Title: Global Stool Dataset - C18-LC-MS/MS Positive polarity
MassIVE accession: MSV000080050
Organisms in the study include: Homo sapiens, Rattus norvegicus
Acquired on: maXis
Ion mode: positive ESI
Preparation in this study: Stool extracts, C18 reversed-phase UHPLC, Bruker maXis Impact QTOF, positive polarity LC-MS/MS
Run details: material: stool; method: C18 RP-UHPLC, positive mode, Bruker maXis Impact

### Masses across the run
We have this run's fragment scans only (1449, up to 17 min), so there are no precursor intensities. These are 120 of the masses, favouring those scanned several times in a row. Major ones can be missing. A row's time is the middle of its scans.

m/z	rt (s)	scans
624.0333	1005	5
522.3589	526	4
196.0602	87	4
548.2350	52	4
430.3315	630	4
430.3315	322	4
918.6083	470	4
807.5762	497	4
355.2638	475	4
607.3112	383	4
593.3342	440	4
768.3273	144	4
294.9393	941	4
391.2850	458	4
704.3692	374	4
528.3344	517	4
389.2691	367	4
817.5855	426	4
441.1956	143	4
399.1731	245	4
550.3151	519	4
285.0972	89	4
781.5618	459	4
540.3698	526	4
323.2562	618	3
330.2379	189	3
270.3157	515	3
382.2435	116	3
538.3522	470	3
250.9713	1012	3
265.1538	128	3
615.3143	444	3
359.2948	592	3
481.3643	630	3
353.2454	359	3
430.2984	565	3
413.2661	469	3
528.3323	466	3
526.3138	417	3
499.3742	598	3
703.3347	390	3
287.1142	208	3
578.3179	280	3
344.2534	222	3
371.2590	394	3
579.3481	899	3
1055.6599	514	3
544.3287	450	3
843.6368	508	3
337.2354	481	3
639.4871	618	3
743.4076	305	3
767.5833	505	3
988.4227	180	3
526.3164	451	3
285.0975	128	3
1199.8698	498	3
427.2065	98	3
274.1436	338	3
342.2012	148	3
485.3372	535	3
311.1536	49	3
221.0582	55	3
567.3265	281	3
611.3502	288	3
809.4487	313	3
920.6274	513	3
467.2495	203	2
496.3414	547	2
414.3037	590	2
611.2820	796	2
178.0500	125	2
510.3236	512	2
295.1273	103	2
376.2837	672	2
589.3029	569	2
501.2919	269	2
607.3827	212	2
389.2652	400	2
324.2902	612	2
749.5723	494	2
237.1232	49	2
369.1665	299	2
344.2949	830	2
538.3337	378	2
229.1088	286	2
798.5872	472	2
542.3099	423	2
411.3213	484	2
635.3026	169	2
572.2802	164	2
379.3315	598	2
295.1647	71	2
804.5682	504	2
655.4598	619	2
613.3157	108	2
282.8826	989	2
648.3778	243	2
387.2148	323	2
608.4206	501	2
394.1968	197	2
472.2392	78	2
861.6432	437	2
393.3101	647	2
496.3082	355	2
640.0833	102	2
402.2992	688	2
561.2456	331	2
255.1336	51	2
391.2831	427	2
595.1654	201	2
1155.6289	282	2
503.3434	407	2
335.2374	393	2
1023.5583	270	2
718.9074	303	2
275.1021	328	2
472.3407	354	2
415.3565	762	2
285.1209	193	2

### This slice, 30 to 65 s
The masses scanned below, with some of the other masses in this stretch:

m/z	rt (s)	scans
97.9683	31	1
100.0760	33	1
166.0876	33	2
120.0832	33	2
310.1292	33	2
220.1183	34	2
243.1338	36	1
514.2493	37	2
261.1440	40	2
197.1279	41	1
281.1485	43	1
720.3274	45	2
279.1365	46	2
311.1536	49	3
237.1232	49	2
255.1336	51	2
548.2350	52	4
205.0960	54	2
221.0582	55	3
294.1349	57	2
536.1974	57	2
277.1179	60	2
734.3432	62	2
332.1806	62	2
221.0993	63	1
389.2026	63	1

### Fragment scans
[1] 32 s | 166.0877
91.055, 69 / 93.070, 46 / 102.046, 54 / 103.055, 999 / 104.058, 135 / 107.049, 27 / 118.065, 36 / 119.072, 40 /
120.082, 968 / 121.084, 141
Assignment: Ion formula probably C9H12NO2+.

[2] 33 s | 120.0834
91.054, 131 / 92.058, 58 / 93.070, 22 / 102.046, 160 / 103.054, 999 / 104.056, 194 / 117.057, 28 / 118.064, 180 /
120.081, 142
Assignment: Ion formula C8H10N+; adduct and structure open.
Peak assignments:
120.081: precursor
103.054: C8H7+
91.054: C7H7+

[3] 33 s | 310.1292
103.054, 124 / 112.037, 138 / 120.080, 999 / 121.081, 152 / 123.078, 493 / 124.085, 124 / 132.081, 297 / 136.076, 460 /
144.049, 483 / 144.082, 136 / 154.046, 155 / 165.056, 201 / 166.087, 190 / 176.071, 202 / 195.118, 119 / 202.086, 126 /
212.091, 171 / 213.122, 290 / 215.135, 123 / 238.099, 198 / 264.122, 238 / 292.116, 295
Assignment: Ion formula C15H20NO6+; adduct and structure open. A better scan would help confirm this.
Peak assignments:
292.116: C15H18NO5+
264.122: C14H18NO4+
212.091: C10H14NO4+
202.086: C12H12NO2+
176.071: C10H10NO2+
166.087: C9H12NO2+
144.082: C10H10N+
136.076: C8H10NO+
132.081: C9H10N+
120.080: C8H10N+
112.037: C5H6NO2+
103.054: C8H7+

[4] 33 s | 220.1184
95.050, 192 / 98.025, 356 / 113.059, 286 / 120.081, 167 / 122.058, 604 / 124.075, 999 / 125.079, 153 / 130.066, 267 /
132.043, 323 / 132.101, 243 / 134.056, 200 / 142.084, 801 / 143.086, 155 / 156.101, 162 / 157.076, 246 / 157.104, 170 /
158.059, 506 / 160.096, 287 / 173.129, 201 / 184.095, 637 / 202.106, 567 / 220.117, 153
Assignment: Likely pantothenic acid, CC(C)(CO)C(O)C(=O)NCCC(=O)O (C9H17NO5, [M+H]+).
Structure candidates for C9H17NO5 [M+H]+, most likely first:
pantothenic acid, CC(C)(CO)C(O)C(=O)NCCC(=O)O (82%)
3-[(2,4-dihydroxy-4-methylpentanoyl)amino]propanoic acid, CC(C)(O)CC(O)C(=O)NCCC(=O)O (4%)
something else (14%)
Peak assignments:
220.117: precursor
202.106: C9H16NO4+
184.095: C9H14NO3+
160.096: C7H14NO3+ from *CNC(=O)C(O)C(C)(C)CO
156.101: C8H14NO2+
142.084: C7H12NO2+
132.101: C6H14NO2+
132.043: C8H6NO+
130.066: C9H8N+
124.075: C7H10NO+
122.058: C7H8NO+
120.081: C8H10N+
113.059: C6H9O2+
95.050: C6H7O+

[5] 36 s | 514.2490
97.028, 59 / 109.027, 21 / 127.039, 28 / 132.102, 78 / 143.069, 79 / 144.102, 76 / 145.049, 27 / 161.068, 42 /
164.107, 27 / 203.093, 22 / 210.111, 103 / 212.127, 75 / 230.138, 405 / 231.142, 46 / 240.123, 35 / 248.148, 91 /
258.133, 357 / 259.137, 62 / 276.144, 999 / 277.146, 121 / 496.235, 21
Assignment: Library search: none. Tentative formulas, best first: C21H40NO13+, score 0.74; C25H40NO8S+, score 0.09. If right, neutral C21H39NO13, [M+H]+. Under C21H40NO13+: assigned product ions: 276.144 C12H22NO6+, 258.133 C12H20NO5+, 248.148 C11H22NO5+, 230.138 C11H20NO4+, 212.127 C11H18NO3+, 210.111 C11H16NO3+, 144.102 C7H14NO2+, 143.069 C7H11O3+, 132.102 C6H14NO2+, 97.028 C5H5O2+.

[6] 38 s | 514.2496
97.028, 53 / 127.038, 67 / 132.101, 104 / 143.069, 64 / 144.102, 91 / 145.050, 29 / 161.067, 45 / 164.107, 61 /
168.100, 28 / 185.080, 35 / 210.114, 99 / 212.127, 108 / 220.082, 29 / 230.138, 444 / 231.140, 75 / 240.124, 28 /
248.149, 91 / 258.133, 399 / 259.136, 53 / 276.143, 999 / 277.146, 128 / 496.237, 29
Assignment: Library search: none. Tentative formulas, best first: C25H40NO8S+, score 0.15.

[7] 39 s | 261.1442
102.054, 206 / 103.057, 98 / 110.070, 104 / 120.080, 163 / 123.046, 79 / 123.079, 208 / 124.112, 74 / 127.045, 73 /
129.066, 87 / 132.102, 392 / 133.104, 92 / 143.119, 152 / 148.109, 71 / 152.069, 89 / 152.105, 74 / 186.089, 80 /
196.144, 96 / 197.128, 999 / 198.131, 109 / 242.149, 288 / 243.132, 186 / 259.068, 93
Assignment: Ion formula probably C11H21N2O5+. Likely class: Carboxylic acids and derivatives.
Peak assignments:
243.132: C11H19N2O4+
197.128: C10H17N2O2+
152.105: C9H14NO+
152.069: C8H10NO2+
143.119: C7H15N2O+
132.102: C6H14NO2+
129.066: C5H9N2O2+
124.112: C8H14N+
123.079: C8H11O+
120.080: C8H10N+
102.054: C4H8NO2+

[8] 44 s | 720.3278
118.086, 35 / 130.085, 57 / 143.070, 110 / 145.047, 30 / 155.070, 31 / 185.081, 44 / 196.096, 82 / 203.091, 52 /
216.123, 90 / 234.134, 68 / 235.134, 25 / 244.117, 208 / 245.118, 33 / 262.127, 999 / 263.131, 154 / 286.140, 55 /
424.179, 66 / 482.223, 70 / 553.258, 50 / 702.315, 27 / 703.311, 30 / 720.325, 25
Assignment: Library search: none. Tentative formulas, best first: C36H50NO14+, score 0.22; C42H46N3O8+, score 0.09.

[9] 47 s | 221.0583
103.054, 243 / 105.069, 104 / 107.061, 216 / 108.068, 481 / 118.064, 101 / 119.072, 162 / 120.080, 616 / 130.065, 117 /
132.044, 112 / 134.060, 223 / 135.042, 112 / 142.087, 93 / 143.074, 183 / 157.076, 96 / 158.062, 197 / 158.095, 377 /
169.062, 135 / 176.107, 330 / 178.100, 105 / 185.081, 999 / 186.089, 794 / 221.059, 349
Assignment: Ion formula probably C10H10ClN4+.
Structure candidates for C10H9ClN4 [M+H]+, most likely first:
Cc1cc2cc3n(c2nn1)N=C(Cl)CC3 (15%)
something else (85%)
Peak assignments:
221.059: precursor
185.081: C10H9N4+
157.076: C10H9N2+
130.065: C9H8N+
120.080: C8H10N+
118.064: C8H8N+
107.061: C6H7N2+
105.069: C8H9+
103.054: C8H7+

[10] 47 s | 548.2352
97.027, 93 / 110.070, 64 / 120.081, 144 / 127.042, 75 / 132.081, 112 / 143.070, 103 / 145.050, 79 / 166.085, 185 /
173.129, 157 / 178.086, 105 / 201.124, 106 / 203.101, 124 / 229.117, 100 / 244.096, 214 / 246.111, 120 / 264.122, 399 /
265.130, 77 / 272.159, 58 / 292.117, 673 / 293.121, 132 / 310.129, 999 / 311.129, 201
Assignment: Ion formula probably C24H38NO13+.
Peak assignments:
310.129: C15H20NO6+
292.117: C15H18NO5+
264.122: C14H18NO4+
246.111: C14H16NO3+
244.096: C14H14NO3+
178.086: C10H12NO2+
166.085: C9H12NO2+
145.050: C6H9O4+
143.070: C7H11O3+
132.081: C9H10N+
120.081: C8H10N+
97.027: C5H5O2+

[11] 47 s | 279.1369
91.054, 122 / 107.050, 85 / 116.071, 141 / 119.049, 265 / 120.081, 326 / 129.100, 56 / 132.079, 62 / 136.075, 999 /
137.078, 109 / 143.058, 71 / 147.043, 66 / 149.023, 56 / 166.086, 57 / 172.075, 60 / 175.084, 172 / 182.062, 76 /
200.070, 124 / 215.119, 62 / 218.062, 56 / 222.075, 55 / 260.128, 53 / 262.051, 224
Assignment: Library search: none. Tentative formulas, best first: C11H23N2O4S+, score 0.17. Fragments with one fitting formula: 120.081 C8H10N+, 116.071 C5H10NO2+, 91.054 C7H7+.

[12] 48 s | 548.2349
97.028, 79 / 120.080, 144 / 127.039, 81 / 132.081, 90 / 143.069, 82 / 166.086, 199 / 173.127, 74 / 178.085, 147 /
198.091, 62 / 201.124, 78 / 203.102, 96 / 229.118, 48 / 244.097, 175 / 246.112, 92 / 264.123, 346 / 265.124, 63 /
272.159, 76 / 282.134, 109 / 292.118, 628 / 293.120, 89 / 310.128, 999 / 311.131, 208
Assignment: Ion formula probably C24H38NO13+.
Peak assignments:
310.128: C15H20NO6+
292.118: C15H18NO5+
282.134: C14H20NO5+
264.123: C14H18NO4+
246.112: C14H16NO3+
244.097: C14H14NO3+
198.091: C13H12NO+
178.085: C10H12NO2+
166.086: C9H12NO2+
143.069: C7H11O3+
132.081: C9H10N+
127.039: C6H7O3+
120.080: C8H10N+
97.028: C5H5O2+

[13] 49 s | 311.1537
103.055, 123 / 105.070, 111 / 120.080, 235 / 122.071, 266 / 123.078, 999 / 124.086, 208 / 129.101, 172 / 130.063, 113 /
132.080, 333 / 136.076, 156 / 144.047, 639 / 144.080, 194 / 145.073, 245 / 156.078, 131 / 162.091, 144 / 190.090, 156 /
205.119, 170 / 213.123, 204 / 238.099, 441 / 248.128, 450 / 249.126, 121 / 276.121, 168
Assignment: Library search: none. Tentative formulas, best first: C14H23N4O2S+, score 0.36. Fragments with one fitting formula: 105.070 C8H9+.

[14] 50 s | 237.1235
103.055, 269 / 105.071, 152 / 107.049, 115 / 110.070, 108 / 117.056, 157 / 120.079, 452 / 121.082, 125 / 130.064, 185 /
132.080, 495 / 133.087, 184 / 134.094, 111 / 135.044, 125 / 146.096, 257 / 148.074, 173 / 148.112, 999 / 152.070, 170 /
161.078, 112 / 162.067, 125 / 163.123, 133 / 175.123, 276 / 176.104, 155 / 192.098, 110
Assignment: Ion C12H17N2O3+, likely [M+H]+ of C12H16N2O3; structure open.
Peak assignments:
175.123: C11H15N2+
163.123: C10H15N2+
152.070: C8H10NO2+
148.112: C10H14N+
148.074: C9H10NO+
146.096: C10H12N+
135.044: C8H7O2+
134.094: C9H12N+
132.080: C9H10N+
130.064: C9H8N+
120.079: C8H10N+
107.049: C7H7O+
105.071: C8H9+
103.055: C8H7+

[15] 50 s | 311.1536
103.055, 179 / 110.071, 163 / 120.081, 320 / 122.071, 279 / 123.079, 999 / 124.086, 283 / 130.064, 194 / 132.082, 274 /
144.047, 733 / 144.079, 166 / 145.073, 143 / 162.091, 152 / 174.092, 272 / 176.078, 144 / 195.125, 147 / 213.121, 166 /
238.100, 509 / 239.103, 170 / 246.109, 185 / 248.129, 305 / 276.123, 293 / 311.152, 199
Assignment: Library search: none. Tentative formulas, best first: C14H23N4O2S+, score 0.32. Fragments with one fitting formula: 120.081 C8H10N+.

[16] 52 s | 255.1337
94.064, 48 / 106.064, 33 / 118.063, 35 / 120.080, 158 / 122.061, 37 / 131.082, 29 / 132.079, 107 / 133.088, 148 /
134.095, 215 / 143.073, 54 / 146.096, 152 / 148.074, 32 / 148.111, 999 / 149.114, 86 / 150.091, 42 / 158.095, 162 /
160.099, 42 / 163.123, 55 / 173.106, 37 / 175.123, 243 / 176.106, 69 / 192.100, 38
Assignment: Ion C12H19N2O4+, likely [M+H]+ of C12H18N2O4; structure open.
Peak assignments:
176.106: C11H14NO+
175.123: C11H15N2+
163.123: C10H15N2+
158.095: C11H12N+
150.091: C9H12NO+
148.111: C10H14N+
146.096: C10H12N+
134.095: C9H12N+
132.079: C9H10N+
120.080: C8H10N+
94.064: C6H8N+

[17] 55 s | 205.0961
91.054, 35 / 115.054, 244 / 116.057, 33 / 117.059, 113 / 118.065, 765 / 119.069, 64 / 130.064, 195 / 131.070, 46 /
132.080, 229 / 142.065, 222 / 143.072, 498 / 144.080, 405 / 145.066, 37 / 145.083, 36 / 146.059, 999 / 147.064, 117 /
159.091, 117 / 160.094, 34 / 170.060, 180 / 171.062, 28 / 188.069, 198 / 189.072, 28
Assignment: Level 2: Tryptophan | C11H12N2O2 | [M+H]+ | NC(Cc1c[nH]c2ccccc12)C(=O)O No standard was run, so an isomer is possible. Compound class: Organoheterocyclic compounds / Indoles and derivatives.
Peak assignments:
188.069: C11H10NO2+
170.060: C11H8NO+
159.091: C10H11N2+ tryptophan immonium
146.059: C9H8NO+
144.080: C10H10N+
142.065: C10H8N+
132.080: C9H10N+ from *Cc1c[nH]c2ccccc12
130.064: C9H8N+ indolylmethyl (quinolinium)
118.065: C8H8N+ from *c1c[nH]c2ccccc12
115.054: C9H7+
91.054: C7H7+

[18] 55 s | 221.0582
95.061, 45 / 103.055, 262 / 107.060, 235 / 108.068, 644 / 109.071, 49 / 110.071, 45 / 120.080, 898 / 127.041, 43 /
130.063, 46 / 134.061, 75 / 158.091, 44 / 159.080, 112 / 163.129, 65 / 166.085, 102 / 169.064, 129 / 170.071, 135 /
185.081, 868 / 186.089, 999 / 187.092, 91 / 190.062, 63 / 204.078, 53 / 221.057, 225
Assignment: Ion C10H10ClN4+, likely [M+H]+ of C10H9ClN4; structure open.
Structure candidates for C10H9ClN4 [M+H]+, most likely first:
4-N-(6-chloropyridazin-3-yl)benzene-1,4-diamine, Nc1ccc(Nc2ccc(Cl)nn2)cc1 (11%)
Nc1ccc(Nc2nccc(Cl)n2)cc1 (in silico) (5%)
something else (84%)
Peak assignments:
221.057: precursor
185.081: C10H9N4+
170.071: C10H8N3+
120.080: C8H10N+
107.060: C6H7N2+
103.055: C8H7+
95.061: C5H7N2+

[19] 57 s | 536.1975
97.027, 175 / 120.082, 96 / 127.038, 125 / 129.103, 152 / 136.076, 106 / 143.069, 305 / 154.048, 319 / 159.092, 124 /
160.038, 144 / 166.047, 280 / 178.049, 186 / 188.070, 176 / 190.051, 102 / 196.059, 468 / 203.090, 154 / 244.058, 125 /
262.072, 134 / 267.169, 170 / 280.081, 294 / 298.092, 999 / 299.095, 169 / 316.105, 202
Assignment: Ion C22H34NO14+, likely [M+H]+ of C22H33NO14; structure open.
Peak assignments:
298.092: C13H16NO7+
280.081: C13H14NO6+
262.072: C13H12NO5+
244.058: C13H10NO4+
203.090: C9H15O5+
196.059: C9H10NO4+
188.070: C11H10NO2+
178.049: C9H8NO3+
160.038: C9H6NO2+
154.048: C7H8NO3+
143.069: C7H11O3+
136.076: C8H10NO+
127.038: C6H7O3+
120.082: C8H10N+
97.027: C5H5O2+

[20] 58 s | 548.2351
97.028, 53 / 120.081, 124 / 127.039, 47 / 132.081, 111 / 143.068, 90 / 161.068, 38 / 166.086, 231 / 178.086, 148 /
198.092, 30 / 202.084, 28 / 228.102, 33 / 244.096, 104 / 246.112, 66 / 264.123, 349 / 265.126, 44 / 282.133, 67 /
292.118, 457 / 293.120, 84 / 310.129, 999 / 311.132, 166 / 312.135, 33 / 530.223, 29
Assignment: Ion formula probably C24H38NO13+.
Peak assignments:
310.129: C15H20NO6+
292.118: C15H18NO5+
282.133: C14H20NO5+
264.123: C14H18NO4+
246.112: C14H16NO3+
244.096: C14H14NO3+
178.086: C10H12NO2+
166.086: C9H12NO2+
132.081: C9H10N+
127.039: C6H7O3+
120.081: C8H10N+
97.028: C5H5O2+

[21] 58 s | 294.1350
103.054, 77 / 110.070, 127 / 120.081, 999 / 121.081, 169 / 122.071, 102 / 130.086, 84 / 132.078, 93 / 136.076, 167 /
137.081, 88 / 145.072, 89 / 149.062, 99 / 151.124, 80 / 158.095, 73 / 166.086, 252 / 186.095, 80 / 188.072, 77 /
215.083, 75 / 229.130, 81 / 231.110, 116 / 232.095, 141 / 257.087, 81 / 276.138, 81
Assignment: Ion formula probably C15H20NO5+.
Peak assignments:
232.095: C13H14NO3+
166.086: C9H12NO2+
158.095: C11H12N+
137.081: C5H13O4+
136.076: C8H10NO+
130.086: C6H12NO2+
120.081: C8H10N+
103.054: C8H7+

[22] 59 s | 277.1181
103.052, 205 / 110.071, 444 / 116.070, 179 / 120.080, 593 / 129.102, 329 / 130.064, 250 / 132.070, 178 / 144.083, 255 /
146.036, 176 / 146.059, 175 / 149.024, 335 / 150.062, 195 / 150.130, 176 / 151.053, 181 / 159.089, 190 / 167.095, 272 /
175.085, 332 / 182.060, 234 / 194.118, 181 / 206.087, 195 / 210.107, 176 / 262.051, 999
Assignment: Ion formula probably C14H17N2O4+. A better scan would help confirm this.
Peak assignments:
194.118: C11H16NO2+
182.060: C12H8NO+
175.085: C10H11N2O+
151.053: C12H7+
149.024: C8H5O3+
146.059: C9H8NO+
130.064: C9H8N+
129.102: C6H13N2O+
120.080: C8H10N+
116.070: C5H10NO2+

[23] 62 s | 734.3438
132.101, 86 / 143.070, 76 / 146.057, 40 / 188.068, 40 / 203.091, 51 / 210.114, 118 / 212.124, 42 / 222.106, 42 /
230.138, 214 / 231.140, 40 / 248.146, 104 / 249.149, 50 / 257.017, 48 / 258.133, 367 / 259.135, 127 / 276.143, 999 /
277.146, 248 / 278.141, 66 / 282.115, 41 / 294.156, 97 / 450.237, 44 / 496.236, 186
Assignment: Ion formula probably C30H56NO19+.
Peak assignments:
496.236: C21H38NO12+
294.156: C12H24NO7+
282.115: C10H20NO8+
276.143: C12H22NO6+
258.133: C12H20NO5+
230.138: C11H20NO4+
203.091: C9H15O5+
188.068: C11H10NO2+
143.070: C7H11O3+
132.101: C6H14NO2+

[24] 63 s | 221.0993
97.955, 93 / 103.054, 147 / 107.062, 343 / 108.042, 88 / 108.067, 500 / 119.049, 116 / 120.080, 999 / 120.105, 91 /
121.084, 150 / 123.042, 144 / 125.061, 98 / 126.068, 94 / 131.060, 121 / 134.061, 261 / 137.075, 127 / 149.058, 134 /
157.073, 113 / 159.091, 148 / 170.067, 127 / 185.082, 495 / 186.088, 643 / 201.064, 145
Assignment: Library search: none. No confident formula.

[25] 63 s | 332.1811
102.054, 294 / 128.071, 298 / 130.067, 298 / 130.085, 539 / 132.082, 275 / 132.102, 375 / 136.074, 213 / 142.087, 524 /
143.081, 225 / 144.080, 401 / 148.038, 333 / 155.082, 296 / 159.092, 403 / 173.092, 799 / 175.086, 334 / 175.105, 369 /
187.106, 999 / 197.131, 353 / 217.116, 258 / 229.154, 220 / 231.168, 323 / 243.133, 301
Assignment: Ion C14H26N3O6+, likely [M+H]+ of C14H25N3O6; structure open. A better scan would help confirm this.
Peak assignments:
243.133: C11H19N2O4+
231.168: C11H23N2O3+
229.154: C11H21N2O3+
217.116: C9H17N2O4+
187.106: C8H15N2O3+
175.105: C7H15N2O3+
175.086: C10H11N2O+
173.092: C7H13N2O3+
159.092: C10H11N2+
155.082: C7H11N2O2+
148.038: C8H6NO2+
144.080: C10H10N+
143.081: C6H11N2O2+
142.087: C7H12NO2+
136.074: C8H10NO+
132.102: C6H14NO2+
130.085: C6H12NO2+
128.071: C6H10NO2+
102.054: C4H8NO2+

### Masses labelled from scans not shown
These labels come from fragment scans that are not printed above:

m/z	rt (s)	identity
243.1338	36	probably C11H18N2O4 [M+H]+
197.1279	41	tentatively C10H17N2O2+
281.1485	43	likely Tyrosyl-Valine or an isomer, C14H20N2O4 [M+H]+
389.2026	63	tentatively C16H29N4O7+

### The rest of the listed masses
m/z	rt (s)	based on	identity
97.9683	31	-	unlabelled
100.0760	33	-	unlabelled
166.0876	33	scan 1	tentatively C9H12NO2+
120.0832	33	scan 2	C8H10N+
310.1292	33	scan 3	probably C15H20NO6+
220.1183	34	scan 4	likely pantothenic acid, C9H17NO5 [M+H]+
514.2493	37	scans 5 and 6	unlabelled
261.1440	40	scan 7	tentatively C11H21N2O5+
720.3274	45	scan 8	unlabelled
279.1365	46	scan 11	unlabelled
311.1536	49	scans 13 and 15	unlabelled
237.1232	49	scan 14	probably C12H16N2O3 [M+H]+
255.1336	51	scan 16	probably C12H18N2O4 [M+H]+
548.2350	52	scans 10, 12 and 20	tentatively C24H38NO13+
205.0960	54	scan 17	putatively Tryptophan, C11H12N2O2 [M+H]+
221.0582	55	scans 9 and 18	probably C10H9ClN4 [M+H]+
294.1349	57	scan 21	tentatively C15H20NO5+
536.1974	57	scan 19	probably C22H33NO14 [M+H]+
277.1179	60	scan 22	tentatively C14H17N2O4+
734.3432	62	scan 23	tentatively C30H56NO19+
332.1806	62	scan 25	probably C14H25N3O6 [M+H]+
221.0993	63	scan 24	unlabelled